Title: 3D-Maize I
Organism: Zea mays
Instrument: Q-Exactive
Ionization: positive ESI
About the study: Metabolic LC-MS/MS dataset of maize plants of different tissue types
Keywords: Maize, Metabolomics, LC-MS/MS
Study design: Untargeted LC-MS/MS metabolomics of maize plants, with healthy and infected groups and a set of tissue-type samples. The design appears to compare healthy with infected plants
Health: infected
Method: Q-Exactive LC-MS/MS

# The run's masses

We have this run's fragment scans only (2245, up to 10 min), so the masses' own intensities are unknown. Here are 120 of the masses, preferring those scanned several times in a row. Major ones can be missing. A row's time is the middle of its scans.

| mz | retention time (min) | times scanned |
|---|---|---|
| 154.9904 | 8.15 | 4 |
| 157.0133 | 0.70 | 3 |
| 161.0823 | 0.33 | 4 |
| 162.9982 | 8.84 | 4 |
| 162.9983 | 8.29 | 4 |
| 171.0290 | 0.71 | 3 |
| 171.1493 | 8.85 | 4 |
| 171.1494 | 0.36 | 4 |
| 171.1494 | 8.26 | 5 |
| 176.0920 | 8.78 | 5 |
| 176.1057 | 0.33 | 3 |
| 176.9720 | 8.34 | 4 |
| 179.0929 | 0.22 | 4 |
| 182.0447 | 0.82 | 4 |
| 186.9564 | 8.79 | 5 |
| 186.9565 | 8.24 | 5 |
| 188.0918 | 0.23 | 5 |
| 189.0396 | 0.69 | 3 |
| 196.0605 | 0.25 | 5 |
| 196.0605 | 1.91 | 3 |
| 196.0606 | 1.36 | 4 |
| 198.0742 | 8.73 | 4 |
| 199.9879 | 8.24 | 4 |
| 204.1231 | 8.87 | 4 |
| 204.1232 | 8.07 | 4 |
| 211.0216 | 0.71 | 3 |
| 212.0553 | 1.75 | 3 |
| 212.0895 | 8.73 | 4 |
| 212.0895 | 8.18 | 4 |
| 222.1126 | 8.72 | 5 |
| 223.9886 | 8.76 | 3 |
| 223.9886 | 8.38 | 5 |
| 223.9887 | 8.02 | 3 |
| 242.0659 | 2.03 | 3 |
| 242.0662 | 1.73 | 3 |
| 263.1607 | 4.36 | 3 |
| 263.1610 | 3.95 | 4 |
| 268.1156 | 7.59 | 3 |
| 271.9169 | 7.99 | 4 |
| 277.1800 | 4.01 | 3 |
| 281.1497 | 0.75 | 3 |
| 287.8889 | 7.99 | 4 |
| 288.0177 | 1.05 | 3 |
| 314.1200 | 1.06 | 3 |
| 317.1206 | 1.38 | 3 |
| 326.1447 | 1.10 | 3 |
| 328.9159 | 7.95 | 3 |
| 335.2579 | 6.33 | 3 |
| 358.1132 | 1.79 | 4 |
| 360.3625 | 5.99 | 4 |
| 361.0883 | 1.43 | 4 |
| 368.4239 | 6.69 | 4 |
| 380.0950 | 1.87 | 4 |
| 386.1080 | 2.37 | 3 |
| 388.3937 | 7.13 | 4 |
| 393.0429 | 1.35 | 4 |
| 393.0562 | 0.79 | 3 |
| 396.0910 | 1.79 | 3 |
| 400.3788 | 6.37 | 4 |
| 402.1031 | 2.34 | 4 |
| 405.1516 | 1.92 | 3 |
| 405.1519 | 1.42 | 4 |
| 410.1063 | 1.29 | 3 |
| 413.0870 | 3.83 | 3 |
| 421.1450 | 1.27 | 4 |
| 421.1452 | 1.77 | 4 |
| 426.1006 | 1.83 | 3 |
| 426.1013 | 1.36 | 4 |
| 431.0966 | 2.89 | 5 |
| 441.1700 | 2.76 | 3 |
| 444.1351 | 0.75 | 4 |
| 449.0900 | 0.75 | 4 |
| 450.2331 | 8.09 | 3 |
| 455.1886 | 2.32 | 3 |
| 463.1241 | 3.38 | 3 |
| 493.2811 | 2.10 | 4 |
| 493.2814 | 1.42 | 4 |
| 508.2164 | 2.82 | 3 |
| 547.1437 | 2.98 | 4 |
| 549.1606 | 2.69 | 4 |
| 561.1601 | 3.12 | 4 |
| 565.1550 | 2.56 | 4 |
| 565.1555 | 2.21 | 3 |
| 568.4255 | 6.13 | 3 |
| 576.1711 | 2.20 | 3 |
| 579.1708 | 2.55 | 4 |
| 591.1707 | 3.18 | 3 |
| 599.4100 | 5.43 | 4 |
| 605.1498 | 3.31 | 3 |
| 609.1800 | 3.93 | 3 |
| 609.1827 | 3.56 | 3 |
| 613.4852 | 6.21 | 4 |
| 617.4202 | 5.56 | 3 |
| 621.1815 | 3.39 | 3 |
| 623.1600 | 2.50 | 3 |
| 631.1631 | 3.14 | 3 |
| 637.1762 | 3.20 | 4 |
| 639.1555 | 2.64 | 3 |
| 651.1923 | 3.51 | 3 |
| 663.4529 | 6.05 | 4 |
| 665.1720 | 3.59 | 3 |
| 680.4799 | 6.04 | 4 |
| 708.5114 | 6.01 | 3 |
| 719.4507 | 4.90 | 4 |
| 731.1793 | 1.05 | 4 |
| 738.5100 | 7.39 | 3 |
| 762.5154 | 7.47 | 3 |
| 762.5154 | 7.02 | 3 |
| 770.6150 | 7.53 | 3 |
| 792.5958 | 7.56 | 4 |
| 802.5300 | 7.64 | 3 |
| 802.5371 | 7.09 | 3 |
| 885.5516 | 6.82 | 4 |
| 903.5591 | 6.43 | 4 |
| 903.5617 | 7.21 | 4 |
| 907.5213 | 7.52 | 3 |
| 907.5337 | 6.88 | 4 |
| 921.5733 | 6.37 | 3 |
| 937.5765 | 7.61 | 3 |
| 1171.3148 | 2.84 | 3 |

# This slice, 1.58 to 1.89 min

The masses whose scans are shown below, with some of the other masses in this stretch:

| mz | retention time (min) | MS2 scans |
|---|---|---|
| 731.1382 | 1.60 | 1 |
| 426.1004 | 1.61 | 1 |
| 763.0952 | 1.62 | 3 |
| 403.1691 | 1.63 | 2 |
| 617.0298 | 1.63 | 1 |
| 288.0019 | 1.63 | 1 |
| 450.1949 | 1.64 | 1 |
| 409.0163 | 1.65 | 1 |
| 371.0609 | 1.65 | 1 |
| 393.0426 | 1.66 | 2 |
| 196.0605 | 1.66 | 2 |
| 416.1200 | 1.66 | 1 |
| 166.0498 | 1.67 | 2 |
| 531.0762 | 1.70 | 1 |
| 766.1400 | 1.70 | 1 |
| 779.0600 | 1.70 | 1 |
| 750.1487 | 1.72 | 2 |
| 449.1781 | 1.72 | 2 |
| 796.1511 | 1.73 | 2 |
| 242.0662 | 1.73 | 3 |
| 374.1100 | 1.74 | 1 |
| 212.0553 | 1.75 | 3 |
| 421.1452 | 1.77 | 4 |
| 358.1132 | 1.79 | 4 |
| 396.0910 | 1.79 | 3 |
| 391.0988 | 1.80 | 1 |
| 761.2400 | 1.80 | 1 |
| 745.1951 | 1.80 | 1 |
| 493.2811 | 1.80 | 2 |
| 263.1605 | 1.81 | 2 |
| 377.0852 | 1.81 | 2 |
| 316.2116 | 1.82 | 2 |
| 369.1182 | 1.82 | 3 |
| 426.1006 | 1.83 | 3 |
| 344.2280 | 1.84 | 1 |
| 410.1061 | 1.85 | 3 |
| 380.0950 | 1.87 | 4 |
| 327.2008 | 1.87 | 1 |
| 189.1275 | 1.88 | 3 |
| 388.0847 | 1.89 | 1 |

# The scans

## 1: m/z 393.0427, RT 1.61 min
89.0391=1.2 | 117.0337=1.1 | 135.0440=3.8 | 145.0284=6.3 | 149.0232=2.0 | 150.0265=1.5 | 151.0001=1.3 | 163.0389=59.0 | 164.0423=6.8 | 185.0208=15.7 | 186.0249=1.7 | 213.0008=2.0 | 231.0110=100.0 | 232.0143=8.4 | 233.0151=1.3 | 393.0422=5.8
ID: [M+Na]+ of C15H14O11; best candidate, uncertain: 2-O-Caffeoylhydroxycitric acid, O=C(O)CC(O)(C(=O)O)C(OC(=O)C=Cc1ccc(O)c(O)c1)C(=O)O.
Peaks:
  m/z 145.0284 C9H5O2+
  m/z 163.0389 C9H7O3+
  m/z 185.0208 C9H6NaO3+
  m/z 231.0110 C6H8NaO8+
  m/z 393.0422 precursor
Possible structures for C15H14O11 [M+Na]+ (probability):
  2-O-Caffeoylhydroxycitric acid, O=C(O)CC(O)(C(=O)O)C(OC(=O)C=Cc1ccc(O)c(O)c1)C(=O)O (0.59)
  other (0.41)

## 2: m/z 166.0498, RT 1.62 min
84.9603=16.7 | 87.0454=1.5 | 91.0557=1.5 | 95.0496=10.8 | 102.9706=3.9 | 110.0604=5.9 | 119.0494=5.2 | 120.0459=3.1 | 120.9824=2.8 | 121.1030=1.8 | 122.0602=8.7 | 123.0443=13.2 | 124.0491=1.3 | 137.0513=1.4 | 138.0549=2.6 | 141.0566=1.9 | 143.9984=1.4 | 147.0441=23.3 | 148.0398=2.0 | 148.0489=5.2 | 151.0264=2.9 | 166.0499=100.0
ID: The ion is C8H8NO3+. Possibly formed in the source.

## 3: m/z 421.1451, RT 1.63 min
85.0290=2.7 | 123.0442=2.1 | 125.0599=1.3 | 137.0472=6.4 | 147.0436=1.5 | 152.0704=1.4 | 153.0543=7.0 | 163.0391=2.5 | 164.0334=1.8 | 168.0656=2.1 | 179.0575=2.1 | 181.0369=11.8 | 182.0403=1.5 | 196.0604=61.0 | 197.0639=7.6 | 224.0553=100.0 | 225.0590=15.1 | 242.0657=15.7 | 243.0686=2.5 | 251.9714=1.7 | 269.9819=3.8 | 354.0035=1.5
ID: Likely COc1ccc2c(c1OC)OC(OC1OC(CO)C(O)C(O)C1O)C(=O)N2O or a close isomer (C16H21NO11, [M+NH4]+). Class: Organooxygen compounds.
Peaks:
  m/z 153.0543 C8H9O3+
  m/z 181.0369 C8H7NO4+•
  m/z 196.0604 C9H10NO4+
  m/z 224.0553 C10H10NO5+
  m/z 242.0657 C10H12NO6+

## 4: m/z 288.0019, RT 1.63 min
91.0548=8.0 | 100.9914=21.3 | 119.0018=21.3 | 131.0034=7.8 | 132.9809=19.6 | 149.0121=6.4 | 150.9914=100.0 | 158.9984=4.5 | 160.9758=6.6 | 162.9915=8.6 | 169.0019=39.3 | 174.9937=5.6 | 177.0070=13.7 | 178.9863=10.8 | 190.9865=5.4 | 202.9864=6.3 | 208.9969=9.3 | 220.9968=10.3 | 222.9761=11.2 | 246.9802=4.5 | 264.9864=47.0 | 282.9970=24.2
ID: Probably not a sample metabolite as such: calcium adduct ion, CaC9H9N2O5Na+.

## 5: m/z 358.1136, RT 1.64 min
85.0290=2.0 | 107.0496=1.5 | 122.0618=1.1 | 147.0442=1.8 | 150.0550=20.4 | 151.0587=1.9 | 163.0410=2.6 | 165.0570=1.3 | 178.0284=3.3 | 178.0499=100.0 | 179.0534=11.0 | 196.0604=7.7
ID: Likely HMBOA + O-Hex, COc1ccc2c(c1)OC(OC1OC(CO)C(O)C(O)C1O)C(=O)N2 or a close isomer (C15H19NO9, [M+H]+).
Peaks:
  m/z 150.0550 C8H8NO2+
  m/z 178.0499 C9H8NO3+
  m/z 196.0604 C9H10NO4+

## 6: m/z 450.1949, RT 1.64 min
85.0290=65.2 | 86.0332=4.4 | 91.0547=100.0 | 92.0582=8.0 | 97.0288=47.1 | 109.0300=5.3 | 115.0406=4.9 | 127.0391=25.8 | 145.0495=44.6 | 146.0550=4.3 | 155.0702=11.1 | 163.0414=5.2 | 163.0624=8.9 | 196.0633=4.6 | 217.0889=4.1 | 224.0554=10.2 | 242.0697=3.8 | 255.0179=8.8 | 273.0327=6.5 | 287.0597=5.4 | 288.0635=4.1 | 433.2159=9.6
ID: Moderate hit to Benzyl gentiobioside, OCC1OC(OCC2OC(OCc3ccccc3)C(O)C(O)C2O)C(O)C(O)C1O; C19H28O11 as [M+NH4]+. The formula is firmer than the structure. Compound class: Organooxygen compounds.
Peaks:
  m/z 85.0290 C4H5O2+
  m/z 91.0547 C7H7+
  m/z 97.0288 C5H5O2+
  m/z 127.0391 C6H7O3+
  m/z 145.0495 C6H9O4+

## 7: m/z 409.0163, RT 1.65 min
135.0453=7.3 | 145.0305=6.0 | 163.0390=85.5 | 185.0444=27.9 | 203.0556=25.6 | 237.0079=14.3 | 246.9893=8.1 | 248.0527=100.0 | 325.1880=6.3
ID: Comes out with scan 1, and together they fit one molecule, C15H14O11, as [M+Na]+ there and [M+K]+ here. That would make the ion C15H14KO11+.
Peaks:
  m/z 163.0390 C9H7O3+
  m/z 185.0444 C8H9O5+
  m/z 203.0556 C8H11O6+
  m/z 248.0527 C9H12O8+•

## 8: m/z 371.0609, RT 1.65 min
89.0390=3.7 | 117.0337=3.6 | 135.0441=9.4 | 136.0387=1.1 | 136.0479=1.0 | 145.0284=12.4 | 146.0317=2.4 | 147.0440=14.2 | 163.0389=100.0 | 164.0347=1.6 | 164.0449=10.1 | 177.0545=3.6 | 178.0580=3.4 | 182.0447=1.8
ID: Appears at about the same time as scan 1, and together they fit one molecule, C15H14O11, as [M+Na]+ there and [M+H]+ here. That would make the ion C15H15O11+.
Peaks:
  m/z 135.0441 C8H7O2+
  m/z 145.0284 C9H5O2+
  m/z 147.0440 C9H7O2+
  m/z 163.0389 C9H7O3+
Possible structures for C15H14O11 [M+H]+ (probability):
  2-O-Caffeoylhydroxycitric acid, O=C(O)CC(O)(C(=O)O)C(OC(=O)C=Cc1ccc(O)c(O)c1)C(=O)O (0.17)
  other (0.83)

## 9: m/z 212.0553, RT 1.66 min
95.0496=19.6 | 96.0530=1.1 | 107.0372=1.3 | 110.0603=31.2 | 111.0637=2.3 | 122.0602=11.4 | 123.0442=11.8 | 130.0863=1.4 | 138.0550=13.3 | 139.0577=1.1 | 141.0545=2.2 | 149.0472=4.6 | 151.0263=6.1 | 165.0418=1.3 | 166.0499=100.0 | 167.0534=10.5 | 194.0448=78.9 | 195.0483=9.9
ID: Likely DIMBOA, COc1ccc2c(c1)OC(O)C(=O)N2O (C9H9NO5, [M+H]+). Class: Benzoxazines.
Peaks:
  m/z 95.0496 C6H7O+
  m/z 110.0603 C6H8NO+
  m/z 122.0602 C7H8NO+
  m/z 123.0442 C7H7O2+
  m/z 138.0550 C7H8NO2+
  m/z 166.0499 C8H8NO3+
  m/z 194.0448 C9H8NO4+
Possible structures for C9H9NO5 [M+H]+ (probability):
  DIMBOA, COc1ccc2c(c1)OC(O)C(=O)N2O (0.80)
  other (0.20)

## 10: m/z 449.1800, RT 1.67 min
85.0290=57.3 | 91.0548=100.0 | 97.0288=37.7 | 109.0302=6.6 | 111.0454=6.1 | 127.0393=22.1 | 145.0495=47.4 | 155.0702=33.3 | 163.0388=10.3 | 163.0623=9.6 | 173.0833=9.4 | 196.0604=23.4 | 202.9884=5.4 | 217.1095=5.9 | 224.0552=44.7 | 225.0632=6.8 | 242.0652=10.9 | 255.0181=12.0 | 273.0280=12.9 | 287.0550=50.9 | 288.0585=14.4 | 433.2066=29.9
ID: Tentative composition C23H29O9+.
Peaks:
  m/z 85.0290 C4H5O2+
  m/z 91.0548 C7H7+
  m/z 97.0288 C5H5O2+
  m/z 127.0393 C6H7O3+
  m/z 145.0495 C6H9O4+
  m/z 155.0702 C8H11O3+
  m/z 163.0388 C9H7O3+
  m/z 287.0550 C15H11O6+

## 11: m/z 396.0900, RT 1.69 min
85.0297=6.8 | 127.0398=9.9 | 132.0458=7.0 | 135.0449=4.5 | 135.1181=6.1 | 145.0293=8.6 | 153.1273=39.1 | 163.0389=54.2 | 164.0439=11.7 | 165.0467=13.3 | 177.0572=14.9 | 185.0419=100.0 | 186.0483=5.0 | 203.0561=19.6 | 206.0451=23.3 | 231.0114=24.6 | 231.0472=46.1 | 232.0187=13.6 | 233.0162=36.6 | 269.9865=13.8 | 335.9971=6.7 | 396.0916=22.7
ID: Likely DIMBOA + O-Hex, COc1ccc2c(c1)OC(OC1OC(CO)C(O)C(O)C1O)C(=O)N2O or a close isomer (C15H19NO10, [M+Na]+). This scan alone may not settle the call.
Peaks:
  m/z 127.0398 C6H7O3+
  m/z 135.0449 C8H7O2+
  m/z 145.0293 C9H5O2+
  m/z 153.1273 C10H17O+
  m/z 163.0389 C9H7O3+
  m/z 177.0572 C13H7N+•
  m/z 185.0419 C6H10NaO5+
  m/z 203.0561 C8H11O6+
  m/z 206.0451 C10H8NO4+
  m/z 231.0114 C6H8NaO8+
  m/z 231.0472 C7H12NaO7+
  m/z 233.0162 C7H7NO8+•
  m/z 269.9865 C7H5NNaO9+
  m/z 396.0916 precursor

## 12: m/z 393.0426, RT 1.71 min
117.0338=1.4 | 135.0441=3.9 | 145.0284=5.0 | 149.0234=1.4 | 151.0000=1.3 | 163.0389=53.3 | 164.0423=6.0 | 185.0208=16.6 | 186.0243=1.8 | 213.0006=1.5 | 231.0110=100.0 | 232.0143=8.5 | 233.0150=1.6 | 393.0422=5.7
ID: [M+Na]+ of C15H14O11; best candidate, uncertain: 2-O-Caffeoylhydroxycitric acid, O=C(O)CC(O)(C(=O)O)C(OC(=O)C=Cc1ccc(O)c(O)c1)C(=O)O.
Peaks:
  m/z 145.0284 C9H5O2+
  m/z 163.0389 C9H7O3+
  m/z 185.0208 C9H6NaO3+
  m/z 231.0110 C6H8NaO8+
  m/z 393.0422 precursor
Possible structures for C15H14O11 [M+Na]+ (probability):
  2-O-Caffeoylhydroxycitric acid, O=C(O)CC(O)(C(=O)O)C(OC(=O)C=Cc1ccc(O)c(O)c1)C(=O)O (0.59)
  other (0.41)

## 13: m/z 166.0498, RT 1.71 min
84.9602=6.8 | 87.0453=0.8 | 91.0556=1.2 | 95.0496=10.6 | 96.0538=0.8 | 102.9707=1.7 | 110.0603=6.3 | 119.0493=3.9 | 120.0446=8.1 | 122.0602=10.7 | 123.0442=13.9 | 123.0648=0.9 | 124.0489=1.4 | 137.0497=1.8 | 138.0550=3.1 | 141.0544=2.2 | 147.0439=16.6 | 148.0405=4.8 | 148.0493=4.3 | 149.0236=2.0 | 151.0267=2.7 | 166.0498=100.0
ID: The ion is C8H8NO3+. Possibly formed in the source.
Peaks:
  m/z 95.0496 C6H7O+
  m/z 110.0603 C6H8NO+
  m/z 120.0446 C7H6NO+
  m/z 122.0602 C7H8NO+
  m/z 123.0442 C7H7O2+
  m/z 138.0550 C7H8NO2+
  m/z 149.0236 C8H5O3+
  m/z 151.0267 C7H5NO3+•
  m/z 166.0498 precursor

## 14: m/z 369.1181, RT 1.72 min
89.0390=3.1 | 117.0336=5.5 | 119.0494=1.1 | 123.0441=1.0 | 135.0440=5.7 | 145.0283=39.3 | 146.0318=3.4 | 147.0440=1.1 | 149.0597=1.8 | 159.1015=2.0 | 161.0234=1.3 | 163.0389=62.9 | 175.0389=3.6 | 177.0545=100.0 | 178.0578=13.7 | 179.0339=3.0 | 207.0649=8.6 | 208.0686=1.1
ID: [M+H]+ of C17H20O9; best candidate, uncertain: 3-O-Feruloylquinic acid, COc1cc(C=CC(=O)OC2CC(O)(C(=O)O)CC(O)C2O)ccc1O. Class: Organooxygen compounds.
Peaks:
  m/z 117.0336 C8H5O+
  m/z 135.0440 C8H7O2+
  m/z 145.0283 C9H5O2+
  m/z 163.0389 C9H7O3+
  m/z 177.0545 C10H9O3+
  m/z 207.0649 C11H11O4+
Possible structures for C17H20O9 [M+H]+ (probability):
  3-O-Feruloylquinic acid, COc1cc(C=CC(=O)OC2CC(O)(C(=O)O)CC(O)C2O)ccc1O (0.69)
  COc1ccc(C=CC(=O)OC2CC(O)(C(=O)O)CC(O)C2O)cc1O (0.08)
  4-Feruloylquinic acid, COc1cc(C=CC(=O)OC2C(O)CC(O)(C(=O)O)CC2O)ccc1O (0.04)
  other (0.19)

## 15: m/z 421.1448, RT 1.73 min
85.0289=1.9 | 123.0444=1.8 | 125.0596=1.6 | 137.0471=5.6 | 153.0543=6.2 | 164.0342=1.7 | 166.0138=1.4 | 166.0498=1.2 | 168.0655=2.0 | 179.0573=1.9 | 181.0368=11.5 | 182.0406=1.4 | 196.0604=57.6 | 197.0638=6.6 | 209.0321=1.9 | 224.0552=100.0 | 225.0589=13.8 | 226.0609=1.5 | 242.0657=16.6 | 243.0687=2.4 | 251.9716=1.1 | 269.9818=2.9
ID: Likely COc1ccc2c(c1OC)OC(OC1OC(CO)C(O)C(O)C1O)C(=O)N2O or a close isomer (C16H21NO11, [M+NH4]+). Class: Organooxygen compounds.
Peaks:
  m/z 153.0543 C8H9O3+
  m/z 181.0368 C8H7NO4+•
  m/z 196.0604 C9H10NO4+
  m/z 224.0552 C10H10NO5+
  m/z 242.0657 C10H12NO6+

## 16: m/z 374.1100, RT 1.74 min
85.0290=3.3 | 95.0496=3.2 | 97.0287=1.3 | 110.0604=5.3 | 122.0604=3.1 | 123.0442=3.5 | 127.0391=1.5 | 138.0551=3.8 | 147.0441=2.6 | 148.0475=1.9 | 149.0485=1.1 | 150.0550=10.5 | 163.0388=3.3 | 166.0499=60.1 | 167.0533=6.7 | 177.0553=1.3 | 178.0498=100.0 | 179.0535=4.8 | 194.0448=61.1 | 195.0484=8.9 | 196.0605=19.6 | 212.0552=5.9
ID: Comes out with scan 11, and together they fit one molecule, C15H19NO10, as [M+Na]+ there and [M+H]+ here. DIMBOA + O-Hex, COc1ccc2c(c1)OC(OC1OC(CO)C(O)C(O)C1O)C(=O)N2O or a close isomer (C15H19NO10, [M+H]+).
Peaks:
  m/z 110.0604 C6H8NO+
  m/z 150.0550 C8H8NO2+
  m/z 166.0499 C8H8NO3+
  m/z 178.0498 C9H8NO3+
  m/z 194.0448 C9H8NO4+
  m/z 196.0605 C9H10NO4+
  m/z 212.0552 C9H10NO5+

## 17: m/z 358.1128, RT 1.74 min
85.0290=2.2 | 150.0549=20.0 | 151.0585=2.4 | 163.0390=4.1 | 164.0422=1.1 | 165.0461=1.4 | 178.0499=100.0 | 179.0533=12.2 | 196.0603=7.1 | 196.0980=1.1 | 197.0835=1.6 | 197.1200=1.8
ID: Likely HMBOA + O-Hex, COc1ccc2c(c1)OC(OC1OC(CO)C(O)C(O)C1O)C(=O)N2 or a close isomer (C15H19NO9, [M+H]+).
Peaks:
  m/z 150.0549 C8H8NO2+
  m/z 163.0390 C9H7O3+
  m/z 178.0499 C9H8NO3+
  m/z 196.0603 C9H10NO4+

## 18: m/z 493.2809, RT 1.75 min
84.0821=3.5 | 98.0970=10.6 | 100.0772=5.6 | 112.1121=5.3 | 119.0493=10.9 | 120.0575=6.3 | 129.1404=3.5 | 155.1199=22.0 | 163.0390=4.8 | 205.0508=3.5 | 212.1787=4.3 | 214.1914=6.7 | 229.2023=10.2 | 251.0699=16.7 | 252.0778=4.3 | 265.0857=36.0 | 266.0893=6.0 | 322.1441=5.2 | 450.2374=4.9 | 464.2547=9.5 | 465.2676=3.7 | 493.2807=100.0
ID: [M+H]+ of C28H36N4O4; a weak lead is O=C1C2c3cc(ccc3OC2c2ccc(O)cc2)C2CC(O)=NCCCN1CCCCNCCCN2 or something close to it. Class: 2-arylbenzofuran flavonoids.
Peaks:
  m/z 98.0970 C6H12N+
  m/z 112.1121 C7H14N+
  m/z 119.0493 C8H7O+
  m/z 120.0575 C8H8O+•
  m/z 163.0390 C9H7O3+
  m/z 214.1914 C11H24N3O+
  m/z 229.2023 C11H25N4O+
  m/z 251.0699 C16H11O3+
  m/z 252.0778 C14H10N3O2+
  m/z 265.0857 C17H13O3+
  m/z 322.1441 C20H20NO3+
  m/z 450.2374 C26H32N3O4+
  m/z 464.2547 C27H34N3O4+
  m/z 493.2807 precursor
Possible structures for C28H36N4O4 [M+H]+ (probability):
  O=C1C2c3cc(ccc3OC2c2ccc(O)cc2)C2CC(O)=NCCCN1CCCCNCCCN2 (0.35)
  O=C1CC2NCCCNCCCCN(CCCN1)C(=O)C=Cc1ccc(O)c(c1)Oc1ccc2cc1 (0.12)
  O=C1CC2NCCCNCCCCN(CCCN1)C(=O)C1c3c(cccc32)OC1c1ccc(O)cc1 (0.11)
  O=C1CC2NCCCCNCCCN(CCCN1)C(=O)C1c3cc2ccc3OC1c1ccc(O)cc1 (0.06)
  other (0.36)

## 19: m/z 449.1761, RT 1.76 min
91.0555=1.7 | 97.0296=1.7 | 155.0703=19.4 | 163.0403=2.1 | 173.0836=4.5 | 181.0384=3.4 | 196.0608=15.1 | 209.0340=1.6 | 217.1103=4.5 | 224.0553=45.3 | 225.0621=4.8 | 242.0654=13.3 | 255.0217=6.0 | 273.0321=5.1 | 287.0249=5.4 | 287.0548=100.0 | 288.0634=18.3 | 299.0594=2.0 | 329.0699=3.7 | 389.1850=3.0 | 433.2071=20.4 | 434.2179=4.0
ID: Tentative composition C18H29N2O11+.
Peaks:
  m/z 155.0703 C8H11O3+
  m/z 196.0608 C9H10NO4+
  m/z 224.0553 C10H10NO5+
  m/z 242.0654 C10H12NO6+
  m/z 287.0548 C15H11O6+
  m/z 288.0634 C15H12O6+•

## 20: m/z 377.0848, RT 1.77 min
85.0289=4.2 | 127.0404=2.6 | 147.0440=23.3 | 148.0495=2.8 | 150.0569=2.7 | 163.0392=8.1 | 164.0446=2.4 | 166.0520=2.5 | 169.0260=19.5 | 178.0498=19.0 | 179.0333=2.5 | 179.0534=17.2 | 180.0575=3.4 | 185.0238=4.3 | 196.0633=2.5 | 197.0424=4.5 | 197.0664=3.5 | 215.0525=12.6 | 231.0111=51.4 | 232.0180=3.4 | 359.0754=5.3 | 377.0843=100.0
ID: [M+Na]+ of C16H18O9; best candidate, uncertain: Chlorogenic Acid, O=C(C=Cc1ccc(O)c(O)c1)OC1CC(O)(C(=O)O)CC(O)C1O. Class: Organooxygen compounds.
Peaks:
  m/z 85.0289 C4H5O2+
  m/z 147.0440 C9H7O2+
  m/z 163.0392 C9H7O3+
  m/z 169.0260 C9H6NaO2+
  m/z 179.0333 C9H7O4+
  m/z 197.0424 C7H10NaO5+
  m/z 197.0664 C6H13O7+
  m/z 215.0525 C7H12NaO6+
  m/z 231.0111 C6H8NaO8+
  m/z 359.0754 C16H16NaO8+
  m/z 377.0843 precursor
Possible structures for C16H18O9 [M+Na]+ (probability):
  Chlorogenic Acid, O=C(C=Cc1ccc(O)c(O)c1)OC1CC(O)(C(=O)O)CC(O)C1O (0.60)
  Cryptochlorogenic acid, O=C(C=Cc1ccc(O)c(O)c1)OC1C(O)CC(O)(C(=O)O)CC1O (0.09)
  1-Caffeoylquinic acid, O=C(C=Cc1ccc(O)c(O)c1)OC1(C(=O)O)CC(O)C(O)C(O)C1 (0.03)
  other (0.28)

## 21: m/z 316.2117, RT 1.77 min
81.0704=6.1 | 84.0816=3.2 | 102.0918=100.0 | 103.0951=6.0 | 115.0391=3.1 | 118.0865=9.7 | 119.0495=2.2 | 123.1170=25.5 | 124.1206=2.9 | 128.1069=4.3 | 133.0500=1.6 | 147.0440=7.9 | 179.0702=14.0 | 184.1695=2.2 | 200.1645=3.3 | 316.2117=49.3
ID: Likely formula C16H29NO5 ([M+H]+, ion C16H30NO5+). Class: Fatty Acyls.
Peaks:
  m/z 81.0704 C6H9+
  m/z 102.0918 C5H12NO+
  m/z 118.0865 C5H12NO2+
  m/z 123.1170 C9H15+
  m/z 128.1069 C7H14NO+
  m/z 147.0440 C9H7O2+
  m/z 316.2117 precursor
Possible structures for C16H29NO5 [M+H]+ (probability):
  COC(=O)CCC(=O)OCCN1C(C)(C)CC(O)CC1(C)C (0.11)
  CC1(C)CC(OC(=O)CCCC(=O)O)CC(C)(C)N1CCO (in silico) (0.03)
  COC(=O)CCC(=O)OC1CC(C)(C)N(CCO)C(C)(C)C1 (in silico) (0.03)
  other (0.83)

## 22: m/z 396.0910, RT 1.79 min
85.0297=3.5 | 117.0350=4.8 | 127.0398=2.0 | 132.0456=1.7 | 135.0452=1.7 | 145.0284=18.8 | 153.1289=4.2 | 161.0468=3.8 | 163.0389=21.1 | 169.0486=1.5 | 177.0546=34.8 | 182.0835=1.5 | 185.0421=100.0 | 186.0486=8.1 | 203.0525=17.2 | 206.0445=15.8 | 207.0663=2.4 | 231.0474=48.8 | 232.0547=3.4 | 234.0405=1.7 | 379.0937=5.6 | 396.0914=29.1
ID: Likely DIMBOA + O-Hex, COc1ccc2c(c1)OC(OC1OC(CO)C(O)C(O)C1O)C(=O)N2O or a close isomer (C15H19NO10, [M+Na]+). This scan alone may not settle the call.
Peaks:
  m/z 145.0284 C9H5O2+
  m/z 163.0389 C9H7O3+
  m/z 177.0546 C10H9O3+
  m/z 185.0421 C6H10NaO5+
  m/z 203.0525 C6H12NaO6+
  m/z 206.0445 C10H8NO4+
  m/z 231.0474 C7H12NaO7+
  m/z 396.0914 precursor

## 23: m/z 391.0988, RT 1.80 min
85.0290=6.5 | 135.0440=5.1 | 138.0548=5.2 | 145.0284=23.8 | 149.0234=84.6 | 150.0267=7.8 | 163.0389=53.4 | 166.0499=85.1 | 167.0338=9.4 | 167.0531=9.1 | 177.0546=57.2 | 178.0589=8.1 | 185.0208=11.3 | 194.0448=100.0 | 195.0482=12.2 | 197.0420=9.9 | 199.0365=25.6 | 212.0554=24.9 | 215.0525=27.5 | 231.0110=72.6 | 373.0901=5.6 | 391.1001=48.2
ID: The ion is C17H20NaO9+.
Peaks:
  m/z 85.0290 C4H5O2+
  m/z 135.0440 C8H7O2+
  m/z 145.0284 C9H5O2+
  m/z 149.0234 C8H5O3+
  m/z 163.0389 C9H7O3+
  m/z 167.0338 C8H7O4+
  m/z 177.0546 C10H9O3+
  m/z 185.0208 C9H6NaO3+
  m/z 197.0420 C7H10NaO5+
  m/z 199.0365 C10H8NaO3+
  m/z 215.0525 C7H12NaO6+
  m/z 231.0110 C6H8NaO8+
  m/z 373.0901 C17H18NaO8+
  m/z 391.1001 precursor

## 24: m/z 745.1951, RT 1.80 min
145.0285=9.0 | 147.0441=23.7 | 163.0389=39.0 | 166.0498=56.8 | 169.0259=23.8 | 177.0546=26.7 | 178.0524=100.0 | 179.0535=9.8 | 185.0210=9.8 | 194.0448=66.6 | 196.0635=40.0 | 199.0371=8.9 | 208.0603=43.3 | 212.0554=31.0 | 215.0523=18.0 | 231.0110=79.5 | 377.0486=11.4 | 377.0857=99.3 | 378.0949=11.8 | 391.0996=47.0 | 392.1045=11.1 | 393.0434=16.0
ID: Likely formula C33H38O18 ([M+Na]+, ion C33H38NaO18+). This scan alone may not settle the call.
Peaks:
  m/z 145.0285 C9H5O2+
  m/z 147.0441 C9H7O2+
  m/z 163.0389 C9H7O3+
  m/z 169.0259 C9H6NaO2+
  m/z 177.0546 C10H9O3+
  m/z 185.0210 C9H6NaO3+
  m/z 199.0371 C10H8NaO3+
  m/z 215.0523 C7H12NaO6+
  m/z 231.0110 C6H8NaO8+
  m/z 377.0486 C15H14NaO10+
  m/z 378.0949 C18H18O9+•
  m/z 391.0996 C17H20NaO9+
  m/z 393.0434 C15H14NaO11+

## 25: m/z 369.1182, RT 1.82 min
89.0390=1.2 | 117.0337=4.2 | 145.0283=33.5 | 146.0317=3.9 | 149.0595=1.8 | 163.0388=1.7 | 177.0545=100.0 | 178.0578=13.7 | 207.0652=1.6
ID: [M+H]+ of C17H20O9; best candidate, uncertain: 3-O-Feruloylquinic acid, COc1cc(C=CC(=O)OC2CC(O)(C(=O)O)CC(O)C2O)ccc1O. Class: Organooxygen compounds.
Peaks:
  m/z 117.0337 C8H5O+
  m/z 145.0283 C9H5O2+
  m/z 177.0545 C10H9O3+
Possible structures for C17H20O9 [M+H]+ (probability):
  3-O-Feruloylquinic acid, COc1cc(C=CC(=O)OC2CC(O)(C(=O)O)CC(O)C2O)ccc1O (0.68)
  COc1ccc(C=CC(=O)OC2CC(O)(C(=O)O)CC(O)C2O)cc1O (0.08)
  4-Feruloylquinic acid, COc1cc(C=CC(=O)OC2C(O)CC(O)(C(=O)O)CC2O)ccc1O (0.04)
  other (0.20)

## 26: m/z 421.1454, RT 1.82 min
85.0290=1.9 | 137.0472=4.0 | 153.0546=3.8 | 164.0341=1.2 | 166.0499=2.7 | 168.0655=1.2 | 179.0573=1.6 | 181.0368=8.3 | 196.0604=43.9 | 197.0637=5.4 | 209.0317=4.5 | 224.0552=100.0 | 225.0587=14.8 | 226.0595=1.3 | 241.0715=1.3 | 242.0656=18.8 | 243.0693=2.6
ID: Likely COc1ccc2c(c1OC)OC(OC1OC(CO)C(O)C(O)C1O)C(=O)N2O or a close isomer (C16H21NO11, [M+NH4]+). Class: Organooxygen compounds.
Peaks:
  m/z 196.0604 C9H10NO4+
  m/z 224.0552 C10H10NO5+
  m/z 242.0656 C10H12NO6+

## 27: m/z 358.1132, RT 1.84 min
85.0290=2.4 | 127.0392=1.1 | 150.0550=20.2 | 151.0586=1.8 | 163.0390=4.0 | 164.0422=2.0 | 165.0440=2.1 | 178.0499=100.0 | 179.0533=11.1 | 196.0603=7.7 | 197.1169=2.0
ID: Likely HMBOA + O-Hex, COc1ccc2c(c1)OC(OC1OC(CO)C(O)C(O)C1O)C(=O)N2 or a close isomer (C15H19NO9, [M+H]+).
Peaks:
  m/z 150.0550 C8H8NO2+
  m/z 178.0499 C9H8NO3+
  m/z 196.0603 C9H10NO4+

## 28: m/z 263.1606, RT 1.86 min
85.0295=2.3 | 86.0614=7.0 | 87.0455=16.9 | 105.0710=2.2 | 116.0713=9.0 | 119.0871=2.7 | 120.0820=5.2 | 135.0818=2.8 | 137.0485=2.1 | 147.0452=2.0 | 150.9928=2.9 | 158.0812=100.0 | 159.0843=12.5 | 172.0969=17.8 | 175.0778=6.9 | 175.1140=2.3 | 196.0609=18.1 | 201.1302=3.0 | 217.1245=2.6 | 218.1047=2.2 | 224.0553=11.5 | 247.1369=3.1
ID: Neutral losses: C3H9NO2 to 172.0969. By mass alone: 116.0713 C5H10NO2+.

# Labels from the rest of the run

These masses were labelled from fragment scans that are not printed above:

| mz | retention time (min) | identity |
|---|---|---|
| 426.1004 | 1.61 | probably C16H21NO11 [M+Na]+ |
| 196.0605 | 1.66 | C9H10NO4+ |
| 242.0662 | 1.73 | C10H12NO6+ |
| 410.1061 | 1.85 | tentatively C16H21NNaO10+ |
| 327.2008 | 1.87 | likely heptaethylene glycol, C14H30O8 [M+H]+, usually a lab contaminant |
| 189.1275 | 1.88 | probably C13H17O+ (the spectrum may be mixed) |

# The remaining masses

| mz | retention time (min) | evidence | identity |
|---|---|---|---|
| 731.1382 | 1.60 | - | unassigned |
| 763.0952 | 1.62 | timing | probably [2M+Na]+ of the molecule that gives 393.0426 (tentatively 2-O-Caffeoylhydroxycitric acid) |
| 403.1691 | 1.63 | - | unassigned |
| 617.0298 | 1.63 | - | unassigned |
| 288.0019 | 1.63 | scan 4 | probably a calcium adduct ion |
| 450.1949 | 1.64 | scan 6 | tentatively Benzyl gentiobioside or an isomer, C19H28O11 [M+NH4]+ |
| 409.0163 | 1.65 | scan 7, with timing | probably [M+K]+ of the molecule that gives 393.0426 (tentatively 2-O-Caffeoylhydroxycitric acid) |
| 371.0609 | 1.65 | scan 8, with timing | probably [M+H]+ of the molecule that gives 393.0426 (tentatively 2-O-Caffeoylhydroxycitric acid) |
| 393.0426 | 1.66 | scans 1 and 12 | tentatively 2-O-Caffeoylhydroxycitric acid, C15H14O11 [M+Na]+ |
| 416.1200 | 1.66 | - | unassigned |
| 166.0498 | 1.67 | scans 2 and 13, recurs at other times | probably C8H8NO3+ (perhaps background, or a peak's tail) |
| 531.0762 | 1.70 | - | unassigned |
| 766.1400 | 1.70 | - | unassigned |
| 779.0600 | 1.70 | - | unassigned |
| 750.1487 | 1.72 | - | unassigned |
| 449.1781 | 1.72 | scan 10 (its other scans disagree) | tentatively C23H29O9+ |
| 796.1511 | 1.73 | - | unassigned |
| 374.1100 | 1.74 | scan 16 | DIMBOA + O-Hex or an isomer, C15H19NO10 [M+H]+ |
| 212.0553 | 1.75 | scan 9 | likely DIMBOA, C9H9NO5 [M+H]+ |
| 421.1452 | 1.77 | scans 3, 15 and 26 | likely COc1ccc2c(c1OC)OC(OC1OC(CO)C(O)C(O)C1O)C(=O)N2O or an isomer, C16H21NO11 [M+NH4]+ |
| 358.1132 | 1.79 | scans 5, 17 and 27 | likely HMBOA + O-Hex or an isomer, C15H19NO9 [M+H]+ |
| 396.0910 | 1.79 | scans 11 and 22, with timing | probably [M+Na]+ of the molecule that gives 374.1100 (DIMBOA + O-Hex or an isomer) |
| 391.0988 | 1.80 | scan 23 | C17H20NaO9+ |
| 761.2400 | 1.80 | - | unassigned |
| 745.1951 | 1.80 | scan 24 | probably C33H38O18 [M+Na]+ |
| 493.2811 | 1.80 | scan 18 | tentatively O=C1C2c3cc(ccc3OC2c2ccc(O)cc2)C2CC(O)=NCCCN1CCCCNCCCN2 or an isomer, C28H36N4O4 [M+H]+ |
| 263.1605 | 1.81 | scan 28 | unassigned |
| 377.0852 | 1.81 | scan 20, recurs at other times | tentatively Chlorogenic Acid, C16H18O9 [M+Na]+ (perhaps background, or a peak's tail) |
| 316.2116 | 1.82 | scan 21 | probably C16H29NO5 [M+H]+ |
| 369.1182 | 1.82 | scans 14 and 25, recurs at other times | tentatively 3-O-Feruloylquinic acid, C17H20O9 [M+H]+ (perhaps background, or a peak's tail) |
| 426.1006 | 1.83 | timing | probably [M+Na]+ of the molecule that gives 421.1452 (C16H21NO11) |
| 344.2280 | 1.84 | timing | probably [M+NH4]+ of the molecule that gives 327.2008 (likely heptaethylene glycol), usually a lab contaminant |
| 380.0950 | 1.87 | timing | probably [M+Na]+ of the molecule that gives 358.1132 (likely HMBOA + O-Hex or an isomer) |
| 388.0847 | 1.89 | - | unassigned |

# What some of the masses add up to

- At 1.66 min, 4 masses probably come from one molecule, tentatively 2-O-Caffeoylhydroxycitric acid (C15H14O11): 393.0426 [M+Na]+, 371.0609 [M+H]+, 409.0163 [M+K]+ and 763.0952 [2M+Na]+.
- At 1.74 min, 2 masses probably come from one molecule, DIMBOA + O-Hex or an isomer (C15H19NO10): 374.1100 [M+H]+ and 396.0910 [M+Na]+.
- At 1.77 min, 2 masses probably come from one molecule, likely COc1ccc2c(c1OC)OC(OC1OC(CO)C(O)C(O)C1O)C(=O)N2O or an isomer (C16H21NO11): 421.1452 [M+NH4]+ and 426.1006 [M+Na]+.
- At 1.79 min, 2 masses probably come from one molecule, likely HMBOA + O-Hex or an isomer (C15H19NO9): 358.1132 [M+H]+ and 380.0950 [M+Na]+.
- At 1.87 min, 2 masses probably come from one molecule, likely heptaethylene glycol (C14H30O8), usually a lab contaminant: 327.2008 [M+H]+ and 344.2280 [M+NH4]+.